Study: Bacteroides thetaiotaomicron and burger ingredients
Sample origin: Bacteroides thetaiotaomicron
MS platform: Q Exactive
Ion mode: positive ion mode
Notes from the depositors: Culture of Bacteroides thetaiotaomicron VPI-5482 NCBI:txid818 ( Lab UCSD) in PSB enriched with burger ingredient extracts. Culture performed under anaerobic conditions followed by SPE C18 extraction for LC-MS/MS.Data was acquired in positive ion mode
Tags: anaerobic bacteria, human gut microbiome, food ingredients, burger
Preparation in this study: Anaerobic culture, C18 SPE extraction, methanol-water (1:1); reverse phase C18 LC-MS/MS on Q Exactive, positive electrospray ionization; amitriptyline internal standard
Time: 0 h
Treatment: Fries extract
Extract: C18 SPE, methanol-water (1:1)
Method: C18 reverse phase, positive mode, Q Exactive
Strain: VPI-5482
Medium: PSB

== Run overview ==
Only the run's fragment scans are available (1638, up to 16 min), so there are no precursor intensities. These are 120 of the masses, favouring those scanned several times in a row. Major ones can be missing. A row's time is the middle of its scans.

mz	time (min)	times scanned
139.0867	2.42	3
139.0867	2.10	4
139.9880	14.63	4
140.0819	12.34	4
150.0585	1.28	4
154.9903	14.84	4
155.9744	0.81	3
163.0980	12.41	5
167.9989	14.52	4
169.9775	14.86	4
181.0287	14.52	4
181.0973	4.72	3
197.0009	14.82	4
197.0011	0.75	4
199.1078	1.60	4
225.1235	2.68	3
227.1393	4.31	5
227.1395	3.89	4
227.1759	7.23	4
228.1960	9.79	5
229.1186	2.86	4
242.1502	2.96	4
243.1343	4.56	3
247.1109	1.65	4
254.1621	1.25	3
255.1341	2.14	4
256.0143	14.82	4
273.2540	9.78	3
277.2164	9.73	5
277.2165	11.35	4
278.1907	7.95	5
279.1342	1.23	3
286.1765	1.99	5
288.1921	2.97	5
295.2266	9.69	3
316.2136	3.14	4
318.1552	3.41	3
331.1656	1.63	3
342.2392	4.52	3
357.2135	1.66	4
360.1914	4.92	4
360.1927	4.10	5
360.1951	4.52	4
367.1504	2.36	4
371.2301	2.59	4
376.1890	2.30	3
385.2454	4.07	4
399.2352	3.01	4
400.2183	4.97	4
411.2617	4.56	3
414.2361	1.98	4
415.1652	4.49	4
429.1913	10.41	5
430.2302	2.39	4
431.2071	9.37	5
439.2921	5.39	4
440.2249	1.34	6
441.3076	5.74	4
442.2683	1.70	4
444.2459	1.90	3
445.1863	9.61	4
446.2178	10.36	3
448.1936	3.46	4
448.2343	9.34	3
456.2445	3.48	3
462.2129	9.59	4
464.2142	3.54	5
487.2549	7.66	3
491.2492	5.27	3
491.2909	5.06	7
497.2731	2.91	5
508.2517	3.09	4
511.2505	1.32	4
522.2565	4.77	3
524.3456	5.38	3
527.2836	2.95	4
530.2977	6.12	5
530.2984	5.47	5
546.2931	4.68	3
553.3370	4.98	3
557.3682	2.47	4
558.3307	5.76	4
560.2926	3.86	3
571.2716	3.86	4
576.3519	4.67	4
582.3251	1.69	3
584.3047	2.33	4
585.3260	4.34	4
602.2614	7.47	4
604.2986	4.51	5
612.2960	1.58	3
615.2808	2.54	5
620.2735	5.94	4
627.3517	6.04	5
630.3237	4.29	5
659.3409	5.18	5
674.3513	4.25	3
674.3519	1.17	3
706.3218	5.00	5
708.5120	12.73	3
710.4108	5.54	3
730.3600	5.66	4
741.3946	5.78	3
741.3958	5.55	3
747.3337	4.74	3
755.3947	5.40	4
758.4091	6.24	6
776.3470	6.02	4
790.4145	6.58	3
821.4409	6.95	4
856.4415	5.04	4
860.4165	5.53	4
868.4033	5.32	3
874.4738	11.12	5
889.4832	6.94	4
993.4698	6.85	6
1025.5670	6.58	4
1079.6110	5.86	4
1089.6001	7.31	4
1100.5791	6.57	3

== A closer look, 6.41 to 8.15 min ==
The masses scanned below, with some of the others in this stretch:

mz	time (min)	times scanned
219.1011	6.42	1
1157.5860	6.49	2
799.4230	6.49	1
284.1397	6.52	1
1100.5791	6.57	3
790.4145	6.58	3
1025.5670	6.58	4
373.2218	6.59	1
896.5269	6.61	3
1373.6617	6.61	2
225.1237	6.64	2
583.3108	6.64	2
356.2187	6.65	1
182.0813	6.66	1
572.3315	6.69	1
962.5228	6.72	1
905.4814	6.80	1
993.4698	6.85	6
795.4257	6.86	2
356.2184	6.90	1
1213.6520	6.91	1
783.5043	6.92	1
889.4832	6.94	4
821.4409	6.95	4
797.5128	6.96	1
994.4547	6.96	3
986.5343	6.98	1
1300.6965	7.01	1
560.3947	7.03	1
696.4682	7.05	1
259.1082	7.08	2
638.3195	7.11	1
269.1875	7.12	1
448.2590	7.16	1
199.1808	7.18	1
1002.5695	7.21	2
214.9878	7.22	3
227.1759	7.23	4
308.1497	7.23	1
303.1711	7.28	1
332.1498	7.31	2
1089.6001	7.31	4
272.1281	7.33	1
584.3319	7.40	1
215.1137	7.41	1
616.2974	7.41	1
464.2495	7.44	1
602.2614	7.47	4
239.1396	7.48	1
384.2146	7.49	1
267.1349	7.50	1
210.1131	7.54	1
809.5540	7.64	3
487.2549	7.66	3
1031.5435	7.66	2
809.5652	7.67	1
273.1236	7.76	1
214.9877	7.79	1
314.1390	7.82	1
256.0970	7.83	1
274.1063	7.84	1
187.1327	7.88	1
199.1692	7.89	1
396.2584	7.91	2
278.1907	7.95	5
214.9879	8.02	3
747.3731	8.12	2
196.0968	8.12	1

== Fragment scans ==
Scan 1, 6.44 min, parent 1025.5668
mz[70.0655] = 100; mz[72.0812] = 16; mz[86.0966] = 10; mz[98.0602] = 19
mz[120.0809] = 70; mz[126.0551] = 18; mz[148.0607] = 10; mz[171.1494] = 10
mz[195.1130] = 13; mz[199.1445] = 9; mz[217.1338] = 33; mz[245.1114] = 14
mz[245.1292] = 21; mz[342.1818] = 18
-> Ion formula probably C50H77N10O13+.
Annotated peaks: 342.1818 C19H24N3O3+; 245.1292 C14H17N2O2+; 217.1338 C13H17N2O+; 199.1445 C10H19N2O2+; 195.1130 C10H15N2O2+; 171.1494 C9H19N2O+; 148.0607 C5H10NO4+; 126.0551 C6H8NO2+; 120.0809 C8H10N+; 98.0602 C5H8NO+; 86.0966 C5H12N+; 72.0812 C4H10N+; 70.0655 C4H8N+

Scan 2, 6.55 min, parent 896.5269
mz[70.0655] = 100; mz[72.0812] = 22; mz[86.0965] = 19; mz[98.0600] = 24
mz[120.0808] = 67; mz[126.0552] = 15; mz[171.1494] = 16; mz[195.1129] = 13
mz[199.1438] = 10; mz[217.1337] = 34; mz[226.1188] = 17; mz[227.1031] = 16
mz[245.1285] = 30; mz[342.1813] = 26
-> Ion formula probably C45H70N9O10+. Likely class: Carboxylic acids and derivatives.
Annotated peaks: 342.1813 C19H24N3O3+; 245.1285 C14H17N2O2+; 227.1031 C10H15N2O4+; 226.1188 C10H16N3O3+; 217.1337 C13H17N2O+; 199.1438 C10H19N2O2+; 195.1129 C10H15N2O2+; 171.1494 C9H19N2O+; 126.0552 C6H8NO2+; 120.0808 C8H10N+; 98.0600 C5H8NO+; 86.0965 C5H12N+; 72.0812 C4H10N+; 70.0655 C4H8N+

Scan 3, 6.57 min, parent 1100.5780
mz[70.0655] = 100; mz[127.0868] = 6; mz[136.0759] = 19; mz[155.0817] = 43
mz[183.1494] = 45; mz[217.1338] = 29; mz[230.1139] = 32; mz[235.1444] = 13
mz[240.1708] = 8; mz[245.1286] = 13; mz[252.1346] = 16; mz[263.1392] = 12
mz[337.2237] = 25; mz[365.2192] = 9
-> [M+H]+ of C55H77N11O13; a weak lead is CCC(C)C(NC(=O)C1CCCN1C(=O)CNC(=O)C1CCCN1C(=O)C(Cc1ccccc1)NC(=O)C1CCCN1C(=O)C(Cc1ccc(O)cc1)NC(=O)C(N)C(C)C)C(=O)N1CCCC1C(=O)NC(CC(N)=O)C(=O)O or something close to it.
Annotated peaks: 263.1392 C14H19N2O3+; 252.1346 C12H18N3O3+; 245.1286 C14H17N2O2+; 240.1708 C12H22N3O2+; 235.1444 C13H19N2O2+; 230.1139 C9H16N3O4+; 217.1338 C13H17N2O+; 183.1494 C10H19N2O+; 155.0817 C7H11N2O2+; 136.0759 C8H10NO+; 127.0868 C6H11N2O+; 70.0655 C4H8N+

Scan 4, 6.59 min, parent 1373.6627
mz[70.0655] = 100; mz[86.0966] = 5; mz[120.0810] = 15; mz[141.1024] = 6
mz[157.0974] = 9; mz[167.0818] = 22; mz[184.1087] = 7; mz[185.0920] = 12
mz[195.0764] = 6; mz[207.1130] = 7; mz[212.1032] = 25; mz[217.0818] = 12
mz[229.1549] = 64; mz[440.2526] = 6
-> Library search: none. No formula scored well. Low-mass fragments fit 167.0818 C8H11N2O2+, 157.0974 C7H13N2O2+, 141.1024 C7H13N2O+, 120.0810 C8H10N+, 86.0966 C5H12N+, 70.0655 C4H8N+. Commonly read as 70.0655 (proline immonium), though other structures fit.

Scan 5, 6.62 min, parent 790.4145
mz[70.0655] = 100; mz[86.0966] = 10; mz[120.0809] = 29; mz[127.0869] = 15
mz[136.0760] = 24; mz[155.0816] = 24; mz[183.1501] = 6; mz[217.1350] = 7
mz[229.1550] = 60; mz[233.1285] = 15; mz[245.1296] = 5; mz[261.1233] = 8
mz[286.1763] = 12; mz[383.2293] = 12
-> [M+H]+ of C41H55N7O9; a weak lead is CCC(C)C(NC(=O)C1CCCN1C(=O)CNC(=O)C1CCCN1C(=O)C(Cc1ccccc1)NC(=O)C1CCCN1C(=O)C(N)Cc1ccc(O)cc1)C(=O)O or something close to it.
Annotated peaks: 286.1763 C13H24N3O4+; 261.1233 C14H17N2O3+; 245.1296 C14H17N2O2+; 233.1285 C13H17N2O2+; 229.1550 C11H21N2O3+; 183.1501 C10H19N2O+; 155.0816 C7H11N2O2+; 136.0760 C8H10NO+; 127.0869 C6H11N2O+; 120.0809 C8H10N+; 86.0966 C5H12N+; 70.0655 C4H8N+

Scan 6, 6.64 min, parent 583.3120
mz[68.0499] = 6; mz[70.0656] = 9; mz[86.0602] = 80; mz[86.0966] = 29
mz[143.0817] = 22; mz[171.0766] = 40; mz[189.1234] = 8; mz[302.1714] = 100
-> Ion formula probably C26H43N6O9+.
Annotated peaks: 302.1714 C13H24N3O5+; 189.1234 C8H17N2O3+; 171.0766 C7H11N2O3+; 143.0817 C6H11N2O2+; 86.0966 C5H12N+; 86.0602 C4H8NO+; 70.0656 C4H8N+; 68.0499 C4H6N+

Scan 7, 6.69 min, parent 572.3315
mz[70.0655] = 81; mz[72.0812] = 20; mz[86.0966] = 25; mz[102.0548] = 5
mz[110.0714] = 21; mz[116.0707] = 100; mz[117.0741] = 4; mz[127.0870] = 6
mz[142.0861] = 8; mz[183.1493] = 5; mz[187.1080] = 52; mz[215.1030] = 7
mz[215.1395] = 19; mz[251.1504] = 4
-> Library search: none. Candidate ion formulas, none certain: C26H46N5O9+, score 0.10. Low-mass fragments fit 142.0861 C7H12NO2+, 127.0870 C6H11N2O+, 116.0707 C5H10NO2+, 110.0714 C5H8N3+, 86.0966 C5H12N+, 72.0812 C4H10N+, 70.0655 C4H8N+. Commonly read as 110.0714 (histidine immonium), 86.0966 (leucine or isoleucine immonium), 70.0655 (proline immonium), though other structures fit.

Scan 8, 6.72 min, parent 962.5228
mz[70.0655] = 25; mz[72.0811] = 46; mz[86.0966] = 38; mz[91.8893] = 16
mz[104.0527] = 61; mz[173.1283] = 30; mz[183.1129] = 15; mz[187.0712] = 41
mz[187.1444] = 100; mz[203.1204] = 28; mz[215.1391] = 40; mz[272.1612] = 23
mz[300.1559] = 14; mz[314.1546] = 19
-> Ion C42H76N9O14S+, likely [M+H]+ of C42H75N9O14S; structure open.
Annotated peaks: 215.1391 C10H19N2O3+; 187.1444 C9H19N2O2+; 187.0712 C7H11N2O4+; 173.1283 C8H17N2O2+; 104.0527 C4H10NS+; 86.0966 C5H12N+; 72.0811 C4H10N+; 70.0655 C4H8N+

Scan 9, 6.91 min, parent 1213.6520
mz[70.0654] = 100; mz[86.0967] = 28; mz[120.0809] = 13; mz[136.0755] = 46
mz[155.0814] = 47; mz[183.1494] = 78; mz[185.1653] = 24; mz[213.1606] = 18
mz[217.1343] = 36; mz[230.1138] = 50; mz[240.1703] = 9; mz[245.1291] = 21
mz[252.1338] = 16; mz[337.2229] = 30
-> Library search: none. No formula scored well. Low-mass fragments fit 155.0814 C7H11N2O2+, 136.0755 C8H10NO+, 120.0809 C8H10N+, 86.0967 C5H12N+, 70.0654 C4H8N+. Commonly read as 136.0755 (tyrosine immonium), 86.0967 (leucine or isoleucine immonium), 70.0654 (proline immonium), though other structures fit.

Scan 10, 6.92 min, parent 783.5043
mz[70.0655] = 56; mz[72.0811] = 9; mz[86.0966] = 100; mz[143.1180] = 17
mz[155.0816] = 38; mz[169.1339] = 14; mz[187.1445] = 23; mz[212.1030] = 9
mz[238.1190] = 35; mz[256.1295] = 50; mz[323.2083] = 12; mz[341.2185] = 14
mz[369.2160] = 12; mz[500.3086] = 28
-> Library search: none. No formula scored well. Low-mass fragments fit 169.1339 C9H17N2O+, 155.0816 C7H11N2O2+, 143.1180 C7H15N2O+, 86.0966 C5H12N+, 72.0811 C4H10N+, 70.0655 C4H8N+. Commonly read as 86.0966 (leucine or isoleucine immonium), 70.0655 (proline immonium), though other structures fit.

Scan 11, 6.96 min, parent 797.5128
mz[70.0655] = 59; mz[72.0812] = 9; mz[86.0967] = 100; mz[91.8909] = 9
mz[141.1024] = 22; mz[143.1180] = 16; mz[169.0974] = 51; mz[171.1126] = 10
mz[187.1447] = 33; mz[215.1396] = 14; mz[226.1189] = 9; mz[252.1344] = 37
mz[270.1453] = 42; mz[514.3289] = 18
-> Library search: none. No formula scored well. Low-mass fragments fit 169.0974 C8H13N2O2+, 143.1180 C7H15N2O+, 141.1024 C7H13N2O+, 86.0967 C5H12N+, 72.0812 C4H10N+, 70.0655 C4H8N+. Commonly read as 86.0967 (leucine or isoleucine immonium), 70.0655 (proline immonium), though other structures fit.

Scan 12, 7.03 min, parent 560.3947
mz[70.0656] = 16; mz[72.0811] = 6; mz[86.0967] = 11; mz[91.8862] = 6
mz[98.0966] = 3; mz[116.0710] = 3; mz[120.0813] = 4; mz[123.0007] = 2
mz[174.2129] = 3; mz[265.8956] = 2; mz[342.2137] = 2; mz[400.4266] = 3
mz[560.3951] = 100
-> Ion formula probably C33H54NO6+. Another ion of the same compound would help confirm this.
Annotated peaks: 560.3951 precursor; 120.0813 C8H10N+; 116.0710 C5H10NO2+; 98.0966 C6H12N+; 86.0967 C5H12N+; 72.0811 C4H10N+; 70.0656 C4H8N+

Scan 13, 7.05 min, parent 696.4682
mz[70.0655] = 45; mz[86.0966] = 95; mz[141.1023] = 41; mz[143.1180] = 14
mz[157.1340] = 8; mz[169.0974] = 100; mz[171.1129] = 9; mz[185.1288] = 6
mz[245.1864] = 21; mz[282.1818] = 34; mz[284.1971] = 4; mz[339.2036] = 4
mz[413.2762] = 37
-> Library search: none. No formula scored well. Low-mass fragments fit 171.1129 C8H15N2O2+, 169.0974 C8H13N2O2+, 157.1340 C8H17N2O+, 143.1180 C7H15N2O+, 141.1023 C7H13N2O+, 86.0966 C5H12N+, 70.0655 C4H8N+. Commonly read as 86.0966 (leucine or isoleucine immonium), 70.0655 (proline immonium), though other structures fit.

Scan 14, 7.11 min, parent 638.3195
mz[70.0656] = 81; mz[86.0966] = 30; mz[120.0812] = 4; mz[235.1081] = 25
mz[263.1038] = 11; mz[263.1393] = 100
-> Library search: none. No formula scored well. Low-mass fragments fit 86.0966 C5H12N+, 70.0656 C4H8N+. Commonly read as 86.0966 (leucine or isoleucine immonium), 70.0656 (proline immonium), though other structures fit.

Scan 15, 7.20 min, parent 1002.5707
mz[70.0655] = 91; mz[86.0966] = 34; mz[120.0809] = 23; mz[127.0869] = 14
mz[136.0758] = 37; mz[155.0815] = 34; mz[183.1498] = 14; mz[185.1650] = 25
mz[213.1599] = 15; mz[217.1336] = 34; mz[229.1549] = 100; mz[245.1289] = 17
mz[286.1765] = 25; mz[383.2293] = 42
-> Ion formula probably C52H76N9O11+.
Annotated peaks: 286.1765 C13H24N3O4+; 245.1289 C14H17N2O2+; 229.1549 C11H21N2O3+; 217.1336 C13H17N2O+; 213.1599 C11H21N2O2+; 185.1650 C10H21N2O+; 183.1498 C10H19N2O+; 155.0815 C7H11N2O2+; 136.0758 C8H10NO+; 127.0869 C6H11N2O+; 120.0809 C8H10N+; 86.0966 C5H12N+; 70.0655 C4H8N+

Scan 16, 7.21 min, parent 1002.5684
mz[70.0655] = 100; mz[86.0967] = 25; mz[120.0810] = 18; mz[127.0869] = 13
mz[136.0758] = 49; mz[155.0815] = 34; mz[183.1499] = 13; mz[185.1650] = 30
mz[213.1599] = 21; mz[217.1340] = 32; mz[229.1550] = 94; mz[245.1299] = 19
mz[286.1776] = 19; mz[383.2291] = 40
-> Ion C52H76N9O11+, likely [M+H]+ of C52H75N9O11; structure open.
Annotated peaks: 229.1550 C11H21N2O3+; 217.1340 C13H17N2O+; 213.1599 C11H21N2O2+; 185.1650 C10H21N2O+; 183.1499 C10H19N2O+; 155.0815 C7H11N2O2+; 136.0758 C8H10NO+; 127.0869 C6H11N2O+; 120.0810 C8H10N+; 86.0967 C5H12N+; 70.0655 C4H8N+

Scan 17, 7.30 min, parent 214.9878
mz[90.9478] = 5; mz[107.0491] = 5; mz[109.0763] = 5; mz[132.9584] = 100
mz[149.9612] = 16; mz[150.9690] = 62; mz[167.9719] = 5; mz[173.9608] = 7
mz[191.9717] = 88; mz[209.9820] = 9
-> Reads as inorganic or metal-containing ion.

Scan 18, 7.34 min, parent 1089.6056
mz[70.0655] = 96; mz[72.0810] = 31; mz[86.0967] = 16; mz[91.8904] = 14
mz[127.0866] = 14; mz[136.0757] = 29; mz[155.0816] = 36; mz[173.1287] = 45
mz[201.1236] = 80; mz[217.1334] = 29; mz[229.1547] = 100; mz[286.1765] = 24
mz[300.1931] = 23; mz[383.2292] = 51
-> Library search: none. No formula scored well. Low-mass fragments fit 173.1287 C8H17N2O2+, 155.0816 C7H11N2O2+, 136.0757 C8H10NO+, 127.0866 C6H11N2O+, 86.0967 C5H12N+, 72.0810 C4H10N+, 70.0655 C4H8N+. Commonly read as 136.0757 (tyrosine immonium), 86.0967 (leucine or isoleucine immonium), 70.0655 (proline immonium), though other structures fit.

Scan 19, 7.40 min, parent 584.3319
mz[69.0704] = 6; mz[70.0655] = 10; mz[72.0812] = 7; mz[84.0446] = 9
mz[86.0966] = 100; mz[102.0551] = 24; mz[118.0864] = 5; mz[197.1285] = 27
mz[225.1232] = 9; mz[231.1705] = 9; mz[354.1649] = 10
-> Ion C27H46N5O9+, likely [M+H]+ of C27H45N5O9; structure open.
Possible structures for C27H45N5O9 [M+H]+ (probability): CCC(C)C(NC(=O)C1CCC(=O)N1)C(=O)NC(CCC(=O)O)C(=O)NC(C(=O)NC(C(=O)O)C(C)C)C(C)CC (in silico): 0.15; something else: 0.85
Annotated peaks: 231.1705 C11H23N2O3+; 225.1232 C11H17N2O3+; 197.1285 C10H17N2O2+; 118.0864 C5H12NO2+; 102.0551 C4H8NO2+; 86.0966 C5H12N+; 84.0446 C4H6NO+; 72.0812 C4H10N+; 70.0655 C4H8N+; 69.0704 C5H9+

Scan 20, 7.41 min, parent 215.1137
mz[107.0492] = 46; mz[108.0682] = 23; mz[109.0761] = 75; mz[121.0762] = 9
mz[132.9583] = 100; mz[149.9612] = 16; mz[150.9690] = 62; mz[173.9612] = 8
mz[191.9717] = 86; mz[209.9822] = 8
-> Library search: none. No formula scored well. Low-mass fragments fit 121.0762 C7H9N2+, 109.0761 C6H9N2+, 107.0492 C7H7O+.

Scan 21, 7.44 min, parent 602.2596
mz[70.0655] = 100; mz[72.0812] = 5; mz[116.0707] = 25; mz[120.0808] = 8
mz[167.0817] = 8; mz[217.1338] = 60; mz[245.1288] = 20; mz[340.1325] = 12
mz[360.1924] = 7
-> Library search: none. No formula scored well. Low-mass fragments fit 167.0817 C8H11N2O2+, 120.0808 C8H10N+, 116.0707 C5H10NO2+, 70.0655 C4H8N+. Commonly read as 70.0655 (proline immonium), though other structures fit.

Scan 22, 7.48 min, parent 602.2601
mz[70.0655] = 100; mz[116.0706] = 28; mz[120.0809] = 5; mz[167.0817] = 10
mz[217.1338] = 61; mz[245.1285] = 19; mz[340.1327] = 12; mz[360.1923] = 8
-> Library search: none. No formula scored well. Low-mass fragments fit 167.0817 C8H11N2O2+, 120.0809 C8H10N+, 116.0706 C5H10NO2+, 70.0655 C4H8N+. Commonly read as 70.0655 (proline immonium), though other structures fit.

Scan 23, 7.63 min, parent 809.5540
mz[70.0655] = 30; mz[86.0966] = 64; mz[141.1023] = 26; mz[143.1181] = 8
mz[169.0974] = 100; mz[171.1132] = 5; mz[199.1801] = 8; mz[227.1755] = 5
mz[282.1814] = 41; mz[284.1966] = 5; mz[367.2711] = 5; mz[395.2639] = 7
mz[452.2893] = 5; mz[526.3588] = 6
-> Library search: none. No formula scored well. Low-mass fragments fit 171.1132 C8H15N2O2+, 169.0974 C8H13N2O2+, 143.1181 C7H15N2O+, 141.1023 C7H13N2O+, 86.0966 C5H12N+, 70.0655 C4H8N+. Commonly read as 86.0966 (leucine or isoleucine immonium), 70.0655 (proline immonium), though other structures fit.

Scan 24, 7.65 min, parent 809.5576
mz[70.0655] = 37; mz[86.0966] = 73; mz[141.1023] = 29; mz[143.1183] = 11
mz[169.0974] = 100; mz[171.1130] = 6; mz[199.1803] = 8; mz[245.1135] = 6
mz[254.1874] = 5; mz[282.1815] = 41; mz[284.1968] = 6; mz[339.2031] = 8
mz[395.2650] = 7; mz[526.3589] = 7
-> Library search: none. No formula scored well. Low-mass fragments fit 171.1130 C8H15N2O2+, 169.0974 C8H13N2O2+, 143.1183 C7H15N2O+, 141.1023 C7H13N2O+, 86.0966 C5H12N+, 70.0655 C4H8N+. Commonly read as 86.0966 (leucine or isoleucine immonium), 70.0655 (proline immonium), though other structures fit.

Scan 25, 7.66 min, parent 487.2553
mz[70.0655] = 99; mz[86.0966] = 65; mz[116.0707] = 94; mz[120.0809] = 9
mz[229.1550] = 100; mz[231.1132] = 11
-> Ion formula probably C25H35N4O6+.
Possible structures for C25H34N4O6 [M+H]+ (probability): CC(C)CC(NC(=O)C(Cc1ccccc1)NC(=O)C1CCC(=O)N1)C(=O)N1CCCC1C(=O)O (in silico): 0.14; something else: 0.86
Annotated peaks: 231.1132 C13H15N2O2+; 229.1550 C11H21N2O3+; 120.0809 C8H10N+; 116.0707 C5H10NO2+; 86.0966 C5H12N+; 70.0655 C4H8N+

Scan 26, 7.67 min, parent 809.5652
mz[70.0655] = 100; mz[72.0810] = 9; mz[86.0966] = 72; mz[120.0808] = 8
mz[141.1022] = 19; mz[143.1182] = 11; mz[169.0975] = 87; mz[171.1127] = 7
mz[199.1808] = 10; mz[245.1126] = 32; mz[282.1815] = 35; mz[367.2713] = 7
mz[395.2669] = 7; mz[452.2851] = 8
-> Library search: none. No formula scored well. Low-mass fragments fit 171.1127 C8H15N2O2+, 169.0975 C8H13N2O2+, 143.1182 C7H15N2O+, 141.1022 C7H13N2O+, 120.0808 C8H10N+, 86.0966 C5H12N+, 72.0810 C4H10N+, 70.0655 C4H8N+. Commonly read as 86.0966 (leucine or isoleucine immonium), 70.0655 (proline immonium), though other structures fit.

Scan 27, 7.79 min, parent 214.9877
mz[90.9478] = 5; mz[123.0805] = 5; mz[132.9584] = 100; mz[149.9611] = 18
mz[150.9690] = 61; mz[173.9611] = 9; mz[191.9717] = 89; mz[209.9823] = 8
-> Reads as inorganic or metal-containing ion.

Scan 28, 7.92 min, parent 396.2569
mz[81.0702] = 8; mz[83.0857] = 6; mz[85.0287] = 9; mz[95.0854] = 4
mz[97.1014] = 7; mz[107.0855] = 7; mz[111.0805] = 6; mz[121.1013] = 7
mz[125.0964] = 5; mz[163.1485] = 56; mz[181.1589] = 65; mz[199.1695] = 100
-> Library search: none. Candidate ion formulas, none certain: C22H38NO3S+, score 0.89. Top candidate: [M+H]+ of C22H37NO3S. Assuming C22H38NO3S+: assigned product ions: 199.1695 C12H23O2+, 181.1589 C12H21O+, 163.1485 C12H19+, 125.0964 C8H13O+, 121.1013 C9H13+, 111.0805 C7H11O+, 107.0855 C8H11+, 97.1014 C7H13+, 95.0854 C7H11+, 85.0287 C4H5O2+, 83.0857 C6H11+, 81.0702 C6H9+.

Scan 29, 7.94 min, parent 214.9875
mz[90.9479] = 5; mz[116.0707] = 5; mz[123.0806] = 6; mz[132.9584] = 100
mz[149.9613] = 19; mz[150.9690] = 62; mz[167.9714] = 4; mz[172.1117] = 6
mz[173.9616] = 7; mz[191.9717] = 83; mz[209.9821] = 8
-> Reads as inorganic or metal-containing ion.

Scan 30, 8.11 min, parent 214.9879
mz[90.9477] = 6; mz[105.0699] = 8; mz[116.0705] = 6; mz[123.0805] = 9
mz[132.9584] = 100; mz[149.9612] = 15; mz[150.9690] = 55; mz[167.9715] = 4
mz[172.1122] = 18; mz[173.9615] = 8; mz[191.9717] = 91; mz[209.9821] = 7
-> Reads as inorganic or metal-containing ion.

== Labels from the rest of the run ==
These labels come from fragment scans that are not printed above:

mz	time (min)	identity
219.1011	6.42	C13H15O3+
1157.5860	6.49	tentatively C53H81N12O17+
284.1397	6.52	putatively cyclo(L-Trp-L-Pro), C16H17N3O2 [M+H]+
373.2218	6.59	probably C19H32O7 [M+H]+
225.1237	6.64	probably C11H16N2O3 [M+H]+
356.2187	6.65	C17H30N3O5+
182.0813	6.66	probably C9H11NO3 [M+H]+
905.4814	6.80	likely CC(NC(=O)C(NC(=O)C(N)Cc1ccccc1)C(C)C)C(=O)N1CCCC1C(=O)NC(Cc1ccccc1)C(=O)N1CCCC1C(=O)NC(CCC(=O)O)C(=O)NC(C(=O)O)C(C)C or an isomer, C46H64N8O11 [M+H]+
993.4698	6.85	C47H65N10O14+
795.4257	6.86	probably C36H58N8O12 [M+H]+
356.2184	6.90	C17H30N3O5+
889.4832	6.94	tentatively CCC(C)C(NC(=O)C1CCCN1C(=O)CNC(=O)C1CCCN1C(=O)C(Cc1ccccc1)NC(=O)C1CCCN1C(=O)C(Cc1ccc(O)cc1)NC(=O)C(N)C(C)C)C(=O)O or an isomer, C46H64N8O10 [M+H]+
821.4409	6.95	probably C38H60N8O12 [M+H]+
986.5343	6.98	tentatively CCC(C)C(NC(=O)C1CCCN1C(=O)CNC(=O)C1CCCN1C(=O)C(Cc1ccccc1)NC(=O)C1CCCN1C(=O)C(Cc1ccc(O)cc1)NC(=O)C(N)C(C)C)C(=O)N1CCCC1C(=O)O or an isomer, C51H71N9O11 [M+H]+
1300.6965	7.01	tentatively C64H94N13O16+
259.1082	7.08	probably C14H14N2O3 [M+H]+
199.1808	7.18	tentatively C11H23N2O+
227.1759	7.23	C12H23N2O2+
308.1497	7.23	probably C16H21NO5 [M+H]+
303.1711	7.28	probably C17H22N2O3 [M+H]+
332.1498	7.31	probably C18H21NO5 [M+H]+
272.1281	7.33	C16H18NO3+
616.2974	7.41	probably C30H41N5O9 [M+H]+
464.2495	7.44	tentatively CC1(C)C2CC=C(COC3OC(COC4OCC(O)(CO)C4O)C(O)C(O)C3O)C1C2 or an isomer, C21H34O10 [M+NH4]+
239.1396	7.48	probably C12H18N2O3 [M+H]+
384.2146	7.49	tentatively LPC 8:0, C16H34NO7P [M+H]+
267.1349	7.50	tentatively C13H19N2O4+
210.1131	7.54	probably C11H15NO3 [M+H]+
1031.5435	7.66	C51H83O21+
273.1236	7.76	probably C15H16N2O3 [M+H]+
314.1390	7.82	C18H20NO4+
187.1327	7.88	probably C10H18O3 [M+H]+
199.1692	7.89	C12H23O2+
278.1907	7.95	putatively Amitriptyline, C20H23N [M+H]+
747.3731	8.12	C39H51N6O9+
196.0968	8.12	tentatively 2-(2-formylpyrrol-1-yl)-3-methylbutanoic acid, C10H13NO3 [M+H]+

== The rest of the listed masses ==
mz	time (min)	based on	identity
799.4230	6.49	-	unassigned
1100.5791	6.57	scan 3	tentatively CCC(C)C(NC(=O)C1CCCN1C(=O)CNC(=O)C1CCCN1C(=O)C(Cc1ccccc1)NC(=O)C1CCCN1C(=O)C(Cc1ccc(O)cc1)NC(=O)C(N)C(C)C)C(=O)N1CCCC1C(=O)NC(CC(N)=O)C(=O)O or an isomer, C55H77N11O13 [M+H]+
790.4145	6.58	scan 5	tentatively CCC(C)C(NC(=O)C1CCCN1C(=O)CNC(=O)C1CCCN1C(=O)C(Cc1ccccc1)NC(=O)C1CCCN1C(=O)C(N)Cc1ccc(O)cc1)C(=O)O or an isomer, C41H55N7O9 [M+H]+
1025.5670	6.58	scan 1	tentatively C50H77N10O13+
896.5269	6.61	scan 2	tentatively C45H70N9O10+
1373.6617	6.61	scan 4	unassigned
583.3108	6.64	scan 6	tentatively C26H43N6O9+
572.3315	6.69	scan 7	unassigned
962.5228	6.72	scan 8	probably C42H75N9O14S [M+H]+
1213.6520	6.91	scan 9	unassigned
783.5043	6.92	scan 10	unassigned
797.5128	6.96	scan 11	unassigned
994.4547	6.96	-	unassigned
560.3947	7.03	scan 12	tentatively C33H54NO6+
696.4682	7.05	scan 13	unassigned
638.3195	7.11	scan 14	unassigned
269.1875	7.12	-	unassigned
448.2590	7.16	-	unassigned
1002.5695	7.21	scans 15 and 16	probably C52H75N9O11 [M+H]+
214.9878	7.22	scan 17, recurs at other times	probably an inorganic or metal-containing ion (perhaps background, or a peak's tail)
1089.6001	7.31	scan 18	unassigned
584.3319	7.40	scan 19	probably C27H45N5O9 [M+H]+
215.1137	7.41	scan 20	unassigned
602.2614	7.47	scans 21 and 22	unassigned
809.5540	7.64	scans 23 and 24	unassigned
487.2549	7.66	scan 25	tentatively C25H35N4O6+
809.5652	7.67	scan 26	unassigned
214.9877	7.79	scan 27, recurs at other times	probably an inorganic or metal-containing ion (perhaps background, or a peak's tail)
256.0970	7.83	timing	probably [M+H-NH3]+ of the molecule that gives 273.1236 (C15H16N2O3)
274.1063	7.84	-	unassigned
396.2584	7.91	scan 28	unassigned
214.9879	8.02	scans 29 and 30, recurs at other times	probably an inorganic or metal-containing ion (perhaps background, or a peak's tail)

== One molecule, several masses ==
- At 7.76 min, 2 masses probably come from one molecule, C15H16N2O3: 273.1236 [M+H]+ and 256.0970 [M+H-NH3]+.